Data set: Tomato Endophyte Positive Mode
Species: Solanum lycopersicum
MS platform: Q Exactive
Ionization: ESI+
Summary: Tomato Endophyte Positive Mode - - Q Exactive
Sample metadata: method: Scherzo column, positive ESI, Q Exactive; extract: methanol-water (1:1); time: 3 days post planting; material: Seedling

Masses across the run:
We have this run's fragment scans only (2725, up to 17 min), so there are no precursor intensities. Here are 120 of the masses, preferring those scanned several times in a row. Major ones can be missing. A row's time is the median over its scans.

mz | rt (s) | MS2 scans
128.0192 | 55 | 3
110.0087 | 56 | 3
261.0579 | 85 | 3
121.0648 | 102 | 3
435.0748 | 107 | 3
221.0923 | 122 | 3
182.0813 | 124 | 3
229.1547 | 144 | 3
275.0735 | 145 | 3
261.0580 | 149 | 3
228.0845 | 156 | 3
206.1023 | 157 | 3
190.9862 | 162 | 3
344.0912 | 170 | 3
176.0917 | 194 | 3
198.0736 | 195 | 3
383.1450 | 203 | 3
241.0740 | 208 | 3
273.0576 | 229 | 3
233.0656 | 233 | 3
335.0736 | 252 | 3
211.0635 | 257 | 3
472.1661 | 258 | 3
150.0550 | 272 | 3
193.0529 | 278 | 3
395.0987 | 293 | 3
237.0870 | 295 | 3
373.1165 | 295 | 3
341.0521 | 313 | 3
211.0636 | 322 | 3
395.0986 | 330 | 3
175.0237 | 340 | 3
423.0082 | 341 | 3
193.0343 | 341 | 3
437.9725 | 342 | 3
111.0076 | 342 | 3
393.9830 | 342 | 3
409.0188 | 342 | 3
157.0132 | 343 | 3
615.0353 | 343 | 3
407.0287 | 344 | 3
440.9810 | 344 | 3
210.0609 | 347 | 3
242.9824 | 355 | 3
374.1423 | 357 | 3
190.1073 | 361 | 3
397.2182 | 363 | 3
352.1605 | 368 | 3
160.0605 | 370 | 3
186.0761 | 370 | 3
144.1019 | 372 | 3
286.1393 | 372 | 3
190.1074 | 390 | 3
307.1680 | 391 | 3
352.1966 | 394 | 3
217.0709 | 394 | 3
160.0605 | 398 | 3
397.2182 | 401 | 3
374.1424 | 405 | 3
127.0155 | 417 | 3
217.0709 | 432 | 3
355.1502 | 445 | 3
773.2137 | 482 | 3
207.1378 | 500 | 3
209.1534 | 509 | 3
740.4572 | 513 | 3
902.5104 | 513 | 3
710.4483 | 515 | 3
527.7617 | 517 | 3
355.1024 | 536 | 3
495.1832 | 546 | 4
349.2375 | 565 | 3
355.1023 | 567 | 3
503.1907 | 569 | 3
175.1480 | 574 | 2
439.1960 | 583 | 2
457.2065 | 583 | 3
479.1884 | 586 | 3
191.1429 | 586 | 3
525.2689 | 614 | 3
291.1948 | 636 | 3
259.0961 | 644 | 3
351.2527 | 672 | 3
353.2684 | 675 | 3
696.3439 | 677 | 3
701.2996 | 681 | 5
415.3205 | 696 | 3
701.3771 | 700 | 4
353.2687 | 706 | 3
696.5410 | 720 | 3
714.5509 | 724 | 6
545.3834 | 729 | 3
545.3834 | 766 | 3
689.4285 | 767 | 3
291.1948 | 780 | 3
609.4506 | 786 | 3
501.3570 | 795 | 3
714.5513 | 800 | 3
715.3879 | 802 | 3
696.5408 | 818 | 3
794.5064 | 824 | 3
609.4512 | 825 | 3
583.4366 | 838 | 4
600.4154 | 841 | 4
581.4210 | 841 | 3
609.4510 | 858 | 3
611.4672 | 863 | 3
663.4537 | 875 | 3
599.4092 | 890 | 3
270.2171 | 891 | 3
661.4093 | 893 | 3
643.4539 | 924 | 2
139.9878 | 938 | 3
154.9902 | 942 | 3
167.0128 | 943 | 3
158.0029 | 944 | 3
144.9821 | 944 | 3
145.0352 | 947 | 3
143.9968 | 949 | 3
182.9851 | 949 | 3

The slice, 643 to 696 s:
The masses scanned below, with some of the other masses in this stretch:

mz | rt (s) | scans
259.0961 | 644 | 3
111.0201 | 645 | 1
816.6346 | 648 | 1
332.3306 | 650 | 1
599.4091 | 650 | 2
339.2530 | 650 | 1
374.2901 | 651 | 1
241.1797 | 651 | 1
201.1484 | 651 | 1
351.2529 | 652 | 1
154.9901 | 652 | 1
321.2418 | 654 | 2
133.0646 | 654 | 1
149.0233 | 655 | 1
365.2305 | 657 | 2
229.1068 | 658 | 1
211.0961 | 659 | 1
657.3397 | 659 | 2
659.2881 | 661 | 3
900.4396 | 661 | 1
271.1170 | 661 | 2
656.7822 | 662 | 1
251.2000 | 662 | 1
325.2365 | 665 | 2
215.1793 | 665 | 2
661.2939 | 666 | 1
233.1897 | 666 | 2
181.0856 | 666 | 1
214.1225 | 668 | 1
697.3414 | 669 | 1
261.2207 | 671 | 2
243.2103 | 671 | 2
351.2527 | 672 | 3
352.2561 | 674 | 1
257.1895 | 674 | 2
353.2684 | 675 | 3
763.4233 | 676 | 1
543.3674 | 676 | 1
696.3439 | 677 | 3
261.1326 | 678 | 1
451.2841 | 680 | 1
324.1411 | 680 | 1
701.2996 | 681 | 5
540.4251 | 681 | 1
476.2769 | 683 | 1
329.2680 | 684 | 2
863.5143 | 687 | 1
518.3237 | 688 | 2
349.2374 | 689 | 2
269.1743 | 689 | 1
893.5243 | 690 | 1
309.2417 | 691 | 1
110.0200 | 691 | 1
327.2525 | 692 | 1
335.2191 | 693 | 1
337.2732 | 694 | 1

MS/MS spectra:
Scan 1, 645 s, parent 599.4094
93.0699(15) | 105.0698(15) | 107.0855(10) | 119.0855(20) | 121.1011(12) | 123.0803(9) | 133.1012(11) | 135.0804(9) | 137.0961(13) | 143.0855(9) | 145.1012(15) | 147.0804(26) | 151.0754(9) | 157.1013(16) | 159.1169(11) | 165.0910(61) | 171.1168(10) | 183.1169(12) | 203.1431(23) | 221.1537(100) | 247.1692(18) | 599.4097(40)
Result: Tentative composition C40H55O4+.
Fragment ions:
- m/z 93.0699 C7H9+
- m/z 105.0698 C8H9+
- m/z 107.0855 C8H11+
- m/z 119.0855 C9H11+
- m/z 121.1011 C9H13+
- m/z 123.0803 C8H11O+
- m/z 133.1012 C10H13+
- m/z 135.0804 C9H11O+
- m/z 137.0961 C9H13O+
- m/z 143.0855 C11H11+
- m/z 145.1012 C11H13+
- m/z 147.0804 C10H11O+
- m/z 151.0754 C9H11O2+
- m/z 157.1013 C12H13+
- m/z 159.1169 C12H15+
- m/z 165.0910 C10H13O2+
- m/z 171.1168 C13H15+
- m/z 183.1169 C14H15+
- m/z 203.1431 C14H19O+
- m/z 221.1537 C14H21O2+
- m/z 247.1692 C16H23O2+
- m/z 599.4097 precursor

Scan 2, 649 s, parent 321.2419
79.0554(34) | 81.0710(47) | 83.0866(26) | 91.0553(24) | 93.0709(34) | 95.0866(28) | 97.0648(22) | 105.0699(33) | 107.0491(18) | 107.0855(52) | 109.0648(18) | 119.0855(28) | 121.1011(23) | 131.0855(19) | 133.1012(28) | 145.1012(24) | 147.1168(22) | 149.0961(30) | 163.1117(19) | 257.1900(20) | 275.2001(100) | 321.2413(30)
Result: A weak lead: FA 18:4;O ethyl ester, C20H32O3, [M+H]+.
Fragment ions:
- m/z 97.0648 C6H9O+
- m/z 105.0699 C8H9+
- m/z 107.0491 C7H7O+
- m/z 107.0855 C8H11+
- m/z 109.0648 C7H9O+
- m/z 119.0855 C9H11+
- m/z 121.1011 C9H13+
- m/z 131.0855 C10H11+ loss of C10H22O3
- m/z 133.1012 C10H13+ loss of C10H20O3
- m/z 145.1012 C11H13+ loss of C9H20O3
- m/z 147.1168 C11H15+ loss of C9H18O3
- m/z 149.0961 C10H13O+ loss of C10H20O2
- m/z 163.1117 C11H15O+ loss of C9H18O2
- m/z 257.1900 C18H25O+
- m/z 275.2001 C18H27O2+ loss of C2H6O
- m/z 321.2413 precursor

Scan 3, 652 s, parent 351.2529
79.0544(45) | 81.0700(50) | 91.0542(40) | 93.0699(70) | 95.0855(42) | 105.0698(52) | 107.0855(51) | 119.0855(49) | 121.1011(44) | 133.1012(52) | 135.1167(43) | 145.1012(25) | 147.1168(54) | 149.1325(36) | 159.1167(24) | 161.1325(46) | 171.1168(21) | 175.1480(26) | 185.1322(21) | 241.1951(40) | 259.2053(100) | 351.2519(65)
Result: A weak lead: MG 18:4, C21H34O4, [M+H]+.
Fragment ions:
- m/z 79.0544 C6H7+
- m/z 81.0700 C6H9+
- m/z 91.0542 C7H7+
- m/z 93.0699 C7H9+
- m/z 95.0855 C7H11+
- m/z 105.0698 C8H9+
- m/z 107.0855 C8H11+
- m/z 119.0855 C9H11+
- m/z 121.1011 C9H13+
- m/z 133.1012 C10H13+
- m/z 135.1167 C10H15+
- m/z 145.1012 C11H13+
- m/z 147.1168 C11H15+
- m/z 149.1325 C11H17+
- m/z 159.1167 C12H15+ loss of C9H20O4
- m/z 161.1325 C12H17+ loss of C9H18O4
- m/z 171.1168 C13H15+
- m/z 175.1480 C13H19+ loss of C8H16O4
- m/z 185.1322 C14H17+
- m/z 241.1951 C18H25+
- m/z 259.2053 C18H27O+ loss of C3H8O3
- m/z 351.2519 precursor

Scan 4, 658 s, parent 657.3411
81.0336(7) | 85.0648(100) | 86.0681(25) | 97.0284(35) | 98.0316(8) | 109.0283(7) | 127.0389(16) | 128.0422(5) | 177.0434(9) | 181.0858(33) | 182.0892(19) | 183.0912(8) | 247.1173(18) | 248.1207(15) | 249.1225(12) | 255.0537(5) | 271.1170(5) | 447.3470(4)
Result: By mass alone: 127.0389 C6H7O3+, 109.0283 C6H5O2+, 97.0284 C5H5O2+, 85.0648 C5H9O+, 81.0336 C5H5O+.

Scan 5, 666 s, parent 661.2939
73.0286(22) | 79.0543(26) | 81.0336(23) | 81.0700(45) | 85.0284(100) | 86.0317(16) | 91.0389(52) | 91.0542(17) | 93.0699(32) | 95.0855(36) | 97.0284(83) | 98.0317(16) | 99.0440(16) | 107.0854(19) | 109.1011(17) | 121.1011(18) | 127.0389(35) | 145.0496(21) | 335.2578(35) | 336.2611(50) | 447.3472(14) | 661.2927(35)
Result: By mass alone: 127.0389 C6H7O3+, 121.1011 C9H13+, 109.1011 C8H13+, 107.0854 C8H11+, 99.0440 C5H7O2+, 97.0284 C5H5O2+, 95.0855 C7H11+, 93.0699 C7H9+, 91.0542 C7H7+, 91.0389 C3H7O3+, 85.0284 C4H5O2+, 81.0700 C6H9+, 81.0336 C5H5O+, 79.0543 C6H7+, 73.0286 C3H5O2+.

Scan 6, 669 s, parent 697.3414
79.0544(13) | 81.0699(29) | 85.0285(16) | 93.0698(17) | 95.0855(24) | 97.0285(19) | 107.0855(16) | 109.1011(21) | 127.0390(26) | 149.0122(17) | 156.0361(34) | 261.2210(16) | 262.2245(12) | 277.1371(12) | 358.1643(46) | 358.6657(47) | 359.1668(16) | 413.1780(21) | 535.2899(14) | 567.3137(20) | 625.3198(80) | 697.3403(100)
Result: Losses from the precursor: C6H10O5 to 535.2899. By mass alone: 127.0390 C6H7O3+, 109.1011 C8H13+, 107.0855 C8H11+, 97.0285 C5H5O2+, 95.0855 C7H11+, 93.0698 C7H9+, 85.0285 C4H5O2+, 81.0699 C6H9+, 79.0544 C6H7+.

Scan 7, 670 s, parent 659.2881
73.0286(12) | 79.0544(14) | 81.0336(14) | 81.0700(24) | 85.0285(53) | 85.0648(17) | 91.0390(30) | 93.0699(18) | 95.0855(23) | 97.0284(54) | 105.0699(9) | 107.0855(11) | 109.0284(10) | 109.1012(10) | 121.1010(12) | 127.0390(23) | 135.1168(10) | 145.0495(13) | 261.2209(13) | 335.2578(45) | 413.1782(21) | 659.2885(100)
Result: C29H48NaO15+; most likely C29H48O15 as [M+Na]+. No structure assigned.
Fragment ions:
- m/z 73.0286 C3H5O2+
- m/z 79.0544 C6H7+
- m/z 81.0336 C5H5O+
- m/z 81.0700 C6H9+
- m/z 85.0285 C4H5O2+
- m/z 85.0648 C5H9O+
- m/z 91.0390 C3H7O3+
- m/z 93.0699 C7H9+
- m/z 95.0855 C7H11+
- m/z 97.0284 C5H5O2+
- m/z 105.0699 C8H9+
- m/z 107.0855 C8H11+
- m/z 109.0284 C6H5O2+
- m/z 109.1012 C8H13+
- m/z 121.1010 C9H13+
- m/z 127.0390 C6H7O3+
- m/z 135.1168 C10H15+
- m/z 145.0495 C6H9O4+
- m/z 261.2209 C18H29O+
- m/z 335.2578 C21H35O3+
- m/z 413.1782 C18H30NaO9+
- m/z 659.2885 precursor

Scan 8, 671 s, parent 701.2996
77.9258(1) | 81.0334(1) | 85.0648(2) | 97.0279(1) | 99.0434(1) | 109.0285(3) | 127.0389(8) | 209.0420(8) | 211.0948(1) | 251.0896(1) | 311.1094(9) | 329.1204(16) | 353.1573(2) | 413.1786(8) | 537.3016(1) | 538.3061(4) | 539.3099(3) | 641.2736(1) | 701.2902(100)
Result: By mass alone: 127.0389 C6H7O3+, 109.0285 C6H5O2+, 85.0648 C5H9O+, 81.0334 C5H5O+.

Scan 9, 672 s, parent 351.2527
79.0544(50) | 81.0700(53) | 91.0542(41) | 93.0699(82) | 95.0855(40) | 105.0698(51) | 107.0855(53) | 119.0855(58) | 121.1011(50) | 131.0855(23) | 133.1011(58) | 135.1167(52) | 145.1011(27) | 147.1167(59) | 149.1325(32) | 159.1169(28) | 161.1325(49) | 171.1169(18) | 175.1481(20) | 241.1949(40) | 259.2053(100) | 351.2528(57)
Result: Likely the lipid MG 18:4 (C21H34O4, [M+H]+).
Fragment ions:
- m/z 79.0544 C6H7+
- m/z 81.0700 C6H9+
- m/z 91.0542 C7H7+
- m/z 93.0699 C7H9+
- m/z 95.0855 C7H11+
- m/z 105.0698 C8H9+
- m/z 107.0855 C8H11+
- m/z 119.0855 C9H11+
- m/z 121.1011 C9H13+
- m/z 131.0855 C10H11+
- m/z 133.1011 C10H13+
- m/z 135.1167 C10H15+
- m/z 145.1011 C11H13+
- m/z 147.1167 C11H15+
- m/z 149.1325 C11H17+
- m/z 159.1169 C12H15+ loss of C9H20O4
- m/z 161.1325 C12H17+ loss of C9H18O4
- m/z 171.1169 C13H15+
- m/z 175.1481 C13H19+ loss of C8H16O4
- m/z 241.1949 C18H25+
- m/z 259.2053 C18H27O+ loss of C3H8O3
- m/z 351.2528 precursor

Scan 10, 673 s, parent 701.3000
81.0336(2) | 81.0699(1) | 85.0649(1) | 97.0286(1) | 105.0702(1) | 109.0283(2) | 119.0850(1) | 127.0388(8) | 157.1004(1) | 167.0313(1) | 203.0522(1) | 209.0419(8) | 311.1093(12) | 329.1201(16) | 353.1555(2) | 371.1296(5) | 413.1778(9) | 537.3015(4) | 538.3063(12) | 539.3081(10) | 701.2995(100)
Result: C31H50NaO16+; most likely C31H50O16 as [M+Na]+. No structure assigned.
Fragment ions:
- m/z 81.0336 C5H5O+
- m/z 81.0699 C6H9+
- m/z 85.0649 C5H9O+
- m/z 97.0286 C5H5O2+
- m/z 105.0702 C8H9+
- m/z 109.0283 C6H5O2+
- m/z 119.0850 C9H11+
- m/z 127.0388 C6H7O3+
- m/z 157.1004 C12H13+
- m/z 167.0313 C6H8NaO4+
- m/z 203.0522 C6H12NaO6+
- m/z 209.0419 C8H10NaO5+
- m/z 311.1093 C13H20NaO7+
- m/z 329.1201 C13H22NaO8+
- m/z 353.1555 C16H26NaO7+
- m/z 413.1778 C18H30NaO9+
- m/z 537.3015 C27H46NaO9+ loss of C4H4O7
- m/z 539.3081 C25H47O12+ loss of C6H3NaO4
- m/z 701.2995 precursor

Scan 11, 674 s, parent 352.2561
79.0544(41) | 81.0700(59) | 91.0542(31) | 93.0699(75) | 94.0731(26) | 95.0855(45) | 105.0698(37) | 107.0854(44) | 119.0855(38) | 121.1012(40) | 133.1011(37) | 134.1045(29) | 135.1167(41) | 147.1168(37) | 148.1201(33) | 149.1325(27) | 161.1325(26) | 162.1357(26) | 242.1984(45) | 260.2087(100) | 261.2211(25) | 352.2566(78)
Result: Composition C21H35O4+; not identified further. The selected precursor is its M+1 isotope peak.

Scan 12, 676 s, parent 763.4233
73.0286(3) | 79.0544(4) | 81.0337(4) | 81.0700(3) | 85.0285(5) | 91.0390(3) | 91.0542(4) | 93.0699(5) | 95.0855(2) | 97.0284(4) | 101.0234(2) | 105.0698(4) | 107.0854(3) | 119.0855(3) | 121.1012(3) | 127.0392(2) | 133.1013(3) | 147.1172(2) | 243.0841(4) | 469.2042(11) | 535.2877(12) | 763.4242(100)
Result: Tentative composition C39H64NaO13+.
Fragment ions:
- m/z 73.0286 C3H5O2+
- m/z 79.0544 C6H7+
- m/z 81.0337 C5H5O+
- m/z 81.0700 C6H9+
- m/z 85.0285 C4H5O2+
- m/z 91.0390 C3H7O3+
- m/z 91.0542 C7H7+
- m/z 93.0699 C7H9+
- m/z 95.0855 C7H11+
- m/z 97.0284 C5H5O2+
- m/z 101.0234 C4H5O3+
- m/z 105.0698 C8H9+
- m/z 107.0854 C8H11+
- m/z 119.0855 C9H11+
- m/z 121.1012 C9H13+
- m/z 127.0392 C6H7O3+
- m/z 133.1013 C10H13+
- m/z 147.1172 C11H15+
- m/z 243.0841 C9H16NaO6+
- m/z 469.2042 C21H34NaO10+
- m/z 763.4242 precursor

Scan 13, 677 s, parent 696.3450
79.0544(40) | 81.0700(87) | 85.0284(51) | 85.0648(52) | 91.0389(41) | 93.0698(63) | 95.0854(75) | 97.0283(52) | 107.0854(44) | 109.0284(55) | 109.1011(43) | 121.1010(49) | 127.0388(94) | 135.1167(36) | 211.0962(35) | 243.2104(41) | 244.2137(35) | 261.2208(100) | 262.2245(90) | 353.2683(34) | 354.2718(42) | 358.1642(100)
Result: Elutes with scan 10, and the two masses fit one molecule, C31H50O16, as [M+Na]+ there and [M+NH4]+ here. So this ion is probably C31H54NO16+.
Fragment ions:
- m/z 79.0544 C6H7+
- m/z 81.0700 C6H9+
- m/z 85.0284 C4H5O2+
- m/z 85.0648 C5H9O+
- m/z 91.0389 C3H7O3+
- m/z 93.0698 C7H9+
- m/z 95.0854 C7H11+
- m/z 97.0283 C5H5O2+
- m/z 107.0854 C8H11+
- m/z 109.0284 C6H5O2+
- m/z 109.1011 C8H13+
- m/z 121.1010 C9H13+
- m/z 127.0388 C6H7O3+
- m/z 135.1167 C10H15+
- m/z 211.0962 C11H15O4+
- m/z 243.2104 C18H27+
- m/z 261.2208 C18H29O+
- m/z 353.2683 C21H37O4+
- m/z 358.1642 C20H24NO5+

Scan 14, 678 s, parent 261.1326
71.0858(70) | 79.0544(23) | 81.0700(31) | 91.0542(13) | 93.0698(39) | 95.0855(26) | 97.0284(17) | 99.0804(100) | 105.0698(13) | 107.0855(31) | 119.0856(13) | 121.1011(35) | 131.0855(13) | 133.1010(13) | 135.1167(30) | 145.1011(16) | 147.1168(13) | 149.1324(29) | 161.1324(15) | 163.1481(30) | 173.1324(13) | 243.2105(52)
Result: Tentative composition C12H21O6+.
Fragment ions:
- m/z 71.0858 C5H11+ loss of C7H10O6
- m/z 79.0544 C6H7+ loss of C6H14O6
- m/z 81.0700 C6H9+ loss of C6H12O6
- m/z 91.0542 C7H7+
- m/z 93.0698 C7H9+ loss of C5H12O6
- m/z 95.0855 C7H11+ loss of C5H10O6
- m/z 97.0284 C5H5O2+ loss of C7H16O4
- m/z 99.0804 C6H11O+ loss of C6H10O5
- m/z 105.0698 C8H9+
- m/z 107.0855 C8H11+ loss of C4H10O6
- m/z 119.0856 C9H11+
- m/z 121.1011 C9H13+ loss of C3H8O6
- m/z 131.0855 C10H11+
- m/z 133.1010 C10H13+
- m/z 135.1167 C10H15+ loss of C2H6O6
- m/z 145.1011 C11H13+
- m/z 147.1168 C11H15+
- m/z 149.1324 C11H17+ loss of CH4O6

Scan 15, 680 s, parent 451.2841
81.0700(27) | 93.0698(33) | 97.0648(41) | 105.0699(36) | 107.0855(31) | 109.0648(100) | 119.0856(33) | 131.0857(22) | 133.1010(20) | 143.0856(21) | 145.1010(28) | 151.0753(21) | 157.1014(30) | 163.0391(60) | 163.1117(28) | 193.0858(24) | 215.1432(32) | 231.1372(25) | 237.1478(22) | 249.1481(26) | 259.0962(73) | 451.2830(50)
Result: Tentative composition C29H39O4+.
Fragment ions:
- m/z 81.0700 C6H9+
- m/z 93.0698 C7H9+
- m/z 97.0648 C6H9O+
- m/z 105.0699 C8H9+
- m/z 107.0855 C8H11+
- m/z 109.0648 C7H9O+
- m/z 119.0856 C9H11+
- m/z 131.0857 C10H11+
- m/z 133.1010 C10H13+
- m/z 143.0856 C11H11+
- m/z 145.1010 C11H13+
- m/z 151.0753 C9H11O2+
- m/z 157.1014 C12H13+
- m/z 163.0391 C9H7O3+
- m/z 163.1117 C11H15O+
- m/z 193.0858 C11H13O3+
- m/z 215.1432 C15H19O+
- m/z 231.1372 C15H19O2+
- m/z 237.1478 C14H21O3+
- m/z 249.1481 C15H21O3+
- m/z 259.0962 C15H15O4+ loss of C14H24
- m/z 451.2830 precursor

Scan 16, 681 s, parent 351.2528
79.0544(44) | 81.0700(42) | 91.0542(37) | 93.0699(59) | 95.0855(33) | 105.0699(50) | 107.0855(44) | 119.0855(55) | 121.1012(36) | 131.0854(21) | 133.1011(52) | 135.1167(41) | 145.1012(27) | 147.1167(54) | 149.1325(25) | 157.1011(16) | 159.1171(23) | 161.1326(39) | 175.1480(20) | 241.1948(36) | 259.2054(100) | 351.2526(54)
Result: C21H35O4+; most likely C21H34O4 as [M+H]+. No structure assigned.
Fragment ions:
- m/z 79.0544 C6H7+
- m/z 81.0700 C6H9+
- m/z 91.0542 C7H7+
- m/z 93.0699 C7H9+
- m/z 95.0855 C7H11+
- m/z 105.0699 C8H9+
- m/z 107.0855 C8H11+
- m/z 119.0855 C9H11+
- m/z 121.1012 C9H13+
- m/z 131.0854 C10H11+
- m/z 133.1011 C10H13+
- m/z 135.1167 C10H15+
- m/z 145.1012 C11H13+
- m/z 147.1167 C11H15+
- m/z 149.1325 C11H17+
- m/z 157.1011 C12H13+
- m/z 159.1171 C12H15+ loss of C9H20O4
- m/z 161.1326 C12H17+ loss of C9H18O4
- m/z 175.1480 C13H19+ loss of C8H16O4
- m/z 241.1948 C18H25+
- m/z 259.2054 C18H27O+ loss of C3H8O3
- m/z 351.2526 precursor

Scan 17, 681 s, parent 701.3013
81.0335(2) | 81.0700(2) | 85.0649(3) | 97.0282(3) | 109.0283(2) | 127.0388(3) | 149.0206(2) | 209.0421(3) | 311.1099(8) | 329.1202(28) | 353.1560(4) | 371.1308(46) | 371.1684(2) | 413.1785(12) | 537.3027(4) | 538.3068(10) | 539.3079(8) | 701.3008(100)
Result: C31H50NaO16+; most likely C31H50O16 as [M+Na]+. No structure assigned.
Fragment ions:
- m/z 81.0335 C5H5O+
- m/z 81.0700 C6H9+
- m/z 85.0649 C5H9O+
- m/z 97.0282 C5H5O2+
- m/z 109.0283 C6H5O2+
- m/z 127.0388 C6H7O3+
- m/z 149.0206 C6H6NaO3+
- m/z 209.0421 C8H10NaO5+
- m/z 311.1099 C13H20NaO7+
- m/z 329.1202 C13H22NaO8+
- m/z 353.1560 C16H26NaO7+
- m/z 371.1308 C15H24NaO9+
- m/z 413.1785 C18H30NaO9+
- m/z 537.3027 C27H46NaO9+ loss of C4H4O7
- m/z 539.3079 C25H47O12+ loss of C6H3NaO4
- m/z 701.3008 precursor

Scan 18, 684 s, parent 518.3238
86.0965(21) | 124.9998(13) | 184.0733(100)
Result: C26H49NO7P+; most likely C26H48NO7P as [M+H]+. No structure assigned. Class: Glycerophospholipids.
Fragment ions:
- m/z 86.0965 C5H12N+
- m/z 124.9998 C2H6O4P+
- m/z 184.0733 C5H15NO4P+

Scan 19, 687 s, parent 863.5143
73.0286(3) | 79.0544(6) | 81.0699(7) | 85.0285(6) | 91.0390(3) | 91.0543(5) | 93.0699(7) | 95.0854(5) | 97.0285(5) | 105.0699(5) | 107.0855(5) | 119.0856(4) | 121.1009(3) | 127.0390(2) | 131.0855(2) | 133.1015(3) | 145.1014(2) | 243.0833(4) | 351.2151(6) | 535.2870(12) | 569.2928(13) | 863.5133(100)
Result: By mass alone: 145.1014 C11H13+, 133.1015 C10H13+, 131.0855 C10H11+, 127.0390 C6H7O3+, 121.1009 C9H13+, 119.0856 C9H11+, 107.0855 C8H11+, 105.0699 C8H9+, 97.0285 C5H5O2+, 95.0854 C7H11+, 93.0699 C7H9+, 91.0543 C7H7+, 91.0390 C3H7O3+, 85.0285 C4H5O2+, 81.0699 C6H9+, 79.0544 C6H7+, 73.0286 C3H5O2+.

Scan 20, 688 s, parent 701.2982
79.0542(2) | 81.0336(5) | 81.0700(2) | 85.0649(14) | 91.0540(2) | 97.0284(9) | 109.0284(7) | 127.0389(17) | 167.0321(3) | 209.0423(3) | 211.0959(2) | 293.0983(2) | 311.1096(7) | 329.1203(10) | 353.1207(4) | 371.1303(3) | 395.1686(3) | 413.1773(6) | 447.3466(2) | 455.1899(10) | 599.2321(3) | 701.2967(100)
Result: C31H50NaO16+; most likely C31H50O16 as [M+Na]+. No structure assigned.
Fragment ions:
- m/z 79.0542 C6H7+
- m/z 81.0336 C5H5O+
- m/z 81.0700 C6H9+
- m/z 85.0649 C5H9O+
- m/z 91.0540 C7H7+
- m/z 97.0284 C5H5O2+
- m/z 109.0284 C6H5O2+
- m/z 127.0389 C6H7O3+
- m/z 167.0321 C6H8NaO4+
- m/z 209.0423 C8H10NaO5+
- m/z 211.0959 C11H15O4+
- m/z 293.0983 C13H18NaO6+
- m/z 311.1096 C13H20NaO7+
- m/z 329.1203 C13H22NaO8+
- m/z 353.1207 C15H22NaO8+
- m/z 371.1303 C15H24NaO9+
- m/z 413.1773 C18H30NaO9+
- m/z 701.2967 precursor

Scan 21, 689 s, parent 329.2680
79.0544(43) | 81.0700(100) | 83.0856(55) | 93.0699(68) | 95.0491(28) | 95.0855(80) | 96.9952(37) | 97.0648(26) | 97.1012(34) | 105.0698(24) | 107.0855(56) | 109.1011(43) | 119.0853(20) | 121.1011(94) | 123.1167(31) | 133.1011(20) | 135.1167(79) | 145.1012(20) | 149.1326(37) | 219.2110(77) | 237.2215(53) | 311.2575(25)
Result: C19H37O4+; most likely C19H36O4 as [M+H]+. No structure assigned.
Fragment ions:
- m/z 79.0544 C6H7+
- m/z 81.0700 C6H9+
- m/z 83.0856 C6H11+
- m/z 93.0699 C7H9+
- m/z 95.0491 C6H7O+
- m/z 95.0855 C7H11+
- m/z 97.0648 C6H9O+
- m/z 97.1012 C7H13+
- m/z 105.0698 C8H9+
- m/z 107.0855 C8H11+
- m/z 109.1011 C8H13+
- m/z 119.0853 C9H11+
- m/z 121.1011 C9H13+
- m/z 123.1167 C9H15+
- m/z 133.1011 C10H13+
- m/z 135.1167 C10H15+
- m/z 145.1012 C11H13+
- m/z 149.1326 C11H17+
- m/z 219.2110 C16H27+
- m/z 237.2215 C16H29O+ loss of C3H8O3
- m/z 311.2575 C19H35O3+ loss of H2O

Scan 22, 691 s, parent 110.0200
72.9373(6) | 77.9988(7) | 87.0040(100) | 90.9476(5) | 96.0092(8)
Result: Likely inorganic or metal-containing ion.

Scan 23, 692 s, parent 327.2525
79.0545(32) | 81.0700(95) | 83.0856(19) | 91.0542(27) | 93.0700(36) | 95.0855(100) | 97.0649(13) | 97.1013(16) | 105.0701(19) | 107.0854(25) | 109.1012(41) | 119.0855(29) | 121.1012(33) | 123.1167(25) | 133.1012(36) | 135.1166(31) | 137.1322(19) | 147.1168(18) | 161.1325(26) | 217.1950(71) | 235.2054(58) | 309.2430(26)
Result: A weak lead: MG 16:2, C19H34O4, [M+H]+.
Fragment ions:
- m/z 79.0545 C6H7+
- m/z 81.0700 C6H9+
- m/z 83.0856 C6H11+
- m/z 91.0542 C7H7+
- m/z 93.0700 C7H9+
- m/z 95.0855 C7H11+
- m/z 97.0649 C6H9O+
- m/z 97.1013 C7H13+
- m/z 105.0701 C8H9+
- m/z 107.0854 C8H11+
- m/z 109.1012 C8H13+
- m/z 119.0855 C9H11+
- m/z 121.1012 C9H13+
- m/z 123.1167 C9H15+
- m/z 133.1012 C10H13+
- m/z 135.1166 C10H15+ loss of C9H20O4
- m/z 137.1322 C10H17+ loss of C9H18O4
- m/z 147.1168 C11H15+
- m/z 161.1325 C12H17+
- m/z 217.1950 C16H25+
- m/z 235.2054 C16H27O+ loss of C3H8O3
- m/z 309.2430 C19H33O3+ loss of H2O

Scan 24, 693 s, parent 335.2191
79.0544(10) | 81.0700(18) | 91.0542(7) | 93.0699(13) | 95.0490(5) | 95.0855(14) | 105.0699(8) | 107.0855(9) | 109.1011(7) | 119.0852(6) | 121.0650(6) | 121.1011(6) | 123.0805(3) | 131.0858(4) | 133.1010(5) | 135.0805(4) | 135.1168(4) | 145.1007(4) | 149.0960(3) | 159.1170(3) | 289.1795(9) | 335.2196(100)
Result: C18H32NaO4+; most likely C18H32O4 as [M+Na]+. No structure assigned.
Fragment ions:
- m/z 79.0544 C6H7+
- m/z 81.0700 C6H9+
- m/z 91.0542 C7H7+
- m/z 93.0699 C7H9+
- m/z 95.0490 C6H7O+
- m/z 95.0855 C7H11+
- m/z 105.0699 C8H9+
- m/z 107.0855 C8H11+
- m/z 109.1011 C8H13+
- m/z 119.0852 C9H11+
- m/z 121.0650 C8H9O+
- m/z 121.1011 C9H13+
- m/z 123.0805 C8H11O+
- m/z 131.0858 C10H11+
- m/z 133.1010 C10H13+
- m/z 135.0805 C9H11O+
- m/z 135.1168 C10H15+
- m/z 145.1007 C11H13+
- m/z 149.0960 C10H13O+
- m/z 159.1170 C12H15+
- m/z 335.2196 precursor

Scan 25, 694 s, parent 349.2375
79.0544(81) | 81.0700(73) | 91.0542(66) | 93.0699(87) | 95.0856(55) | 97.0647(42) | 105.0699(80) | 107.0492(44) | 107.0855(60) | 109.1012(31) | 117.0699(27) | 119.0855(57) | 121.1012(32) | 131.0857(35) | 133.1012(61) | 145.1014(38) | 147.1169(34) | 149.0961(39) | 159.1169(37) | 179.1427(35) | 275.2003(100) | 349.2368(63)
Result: A weak lead: MG 18:4;O, C21H34O5, [M+H-H2O]+.
Fragment ions:
- m/z 79.0544 C6H7+
- m/z 81.0700 C6H9+
- m/z 91.0542 C7H7+
- m/z 93.0699 C7H9+
- m/z 95.0856 C7H11+
- m/z 97.0647 C6H9O+
- m/z 105.0699 C8H9+
- m/z 107.0492 C7H7O+
- m/z 107.0855 C8H11+
- m/z 109.1012 C8H13+
- m/z 117.0699 C9H9+
- m/z 119.0855 C9H11+
- m/z 121.1012 C9H13+
- m/z 131.0857 C10H11+
- m/z 133.1012 C10H13+
- m/z 145.1014 C11H13+
- m/z 147.1169 C11H15+
- m/z 149.0961 C10H13O+
- m/z 159.1169 C12H15+ loss of C9H18O4
- m/z 179.1427 C12H19O+ loss of C9H14O3
- m/z 275.2003 C18H27O2+ loss of C3H6O2
- m/z 349.2368 precursor

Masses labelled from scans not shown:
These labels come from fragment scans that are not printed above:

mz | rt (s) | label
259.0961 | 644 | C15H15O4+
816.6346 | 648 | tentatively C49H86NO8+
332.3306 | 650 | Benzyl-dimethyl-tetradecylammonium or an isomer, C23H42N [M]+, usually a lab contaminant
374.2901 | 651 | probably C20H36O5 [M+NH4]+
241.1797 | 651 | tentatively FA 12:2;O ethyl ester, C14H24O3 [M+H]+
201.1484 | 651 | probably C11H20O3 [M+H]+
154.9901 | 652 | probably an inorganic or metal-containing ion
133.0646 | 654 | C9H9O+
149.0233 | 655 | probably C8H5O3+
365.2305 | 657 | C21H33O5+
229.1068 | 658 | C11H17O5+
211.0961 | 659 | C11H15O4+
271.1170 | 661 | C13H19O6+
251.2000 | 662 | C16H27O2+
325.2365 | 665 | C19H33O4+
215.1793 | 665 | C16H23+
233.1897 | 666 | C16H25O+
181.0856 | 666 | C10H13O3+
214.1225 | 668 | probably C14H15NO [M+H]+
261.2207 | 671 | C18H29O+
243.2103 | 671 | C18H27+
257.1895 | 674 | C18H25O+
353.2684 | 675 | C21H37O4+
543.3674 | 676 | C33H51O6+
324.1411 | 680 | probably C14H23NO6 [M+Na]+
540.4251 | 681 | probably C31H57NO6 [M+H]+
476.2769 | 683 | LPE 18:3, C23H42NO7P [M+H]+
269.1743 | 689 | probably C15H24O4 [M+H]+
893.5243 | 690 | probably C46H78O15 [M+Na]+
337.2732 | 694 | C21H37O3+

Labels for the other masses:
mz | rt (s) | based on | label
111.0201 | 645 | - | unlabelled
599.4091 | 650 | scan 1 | tentatively C40H55O4+
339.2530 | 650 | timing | probably [M+H-H2O]+ of the molecule that gives 374.2901 (C20H36O5)
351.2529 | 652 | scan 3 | tentatively MG 18:4, C21H34O4 [M+H]+
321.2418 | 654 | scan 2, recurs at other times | tentatively FA 18:4;O ethyl ester, C20H32O3 [M+H]+ (perhaps background, or a peak's tail)
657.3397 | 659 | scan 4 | unlabelled
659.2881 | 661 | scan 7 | probably C29H48O15 [M+Na]+
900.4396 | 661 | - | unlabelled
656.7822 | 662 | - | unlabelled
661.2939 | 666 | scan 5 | unlabelled
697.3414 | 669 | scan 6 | unlabelled
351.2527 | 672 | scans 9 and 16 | likely MG 18:4, C21H34O4 [M+H]+
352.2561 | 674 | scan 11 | perhaps an isotope peak of C21H35O4+
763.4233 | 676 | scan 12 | tentatively C39H64NaO13+
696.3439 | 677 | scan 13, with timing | probably [M+NH4]+ of the molecule that gives 701.2996 (C31H50O16)
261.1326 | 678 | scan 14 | tentatively C12H21O6+
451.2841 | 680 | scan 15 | tentatively C29H39O4+
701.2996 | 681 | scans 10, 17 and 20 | probably C31H50O16 [M+Na]+
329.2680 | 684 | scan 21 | probably C19H36O4 [M+H]+
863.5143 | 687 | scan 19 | unlabelled
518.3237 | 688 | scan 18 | probably C26H48NO7P [M+H]+
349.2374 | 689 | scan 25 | tentatively MG 18:4;O, C21H34O5 [M+H-H2O]+
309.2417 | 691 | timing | probably [M+H-H2O]+ of the molecule that gives 327.2525 (tentatively MG 16:2)
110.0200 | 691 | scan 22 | probably an inorganic or metal-containing ion
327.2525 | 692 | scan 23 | tentatively MG 16:2, C19H34O4 [M+H]+
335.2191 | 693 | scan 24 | probably C18H32O4 [M+Na]+

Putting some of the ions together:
- At 651 s, 2 masses probably come from one molecule, C20H36O5: 374.2901 [M+NH4]+ and 339.2530 [M+H-H2O]+.
- At 681 s, 2 masses probably come from one molecule, C31H50O16: 701.2996 [M+Na]+ and 696.3439 [M+NH4]+.
- At 692 s, 2 masses probably come from one molecule, tentatively MG 16:2 (C19H34O4): 327.2525 [M+H]+ and 309.2417 [M+H-H2O]+.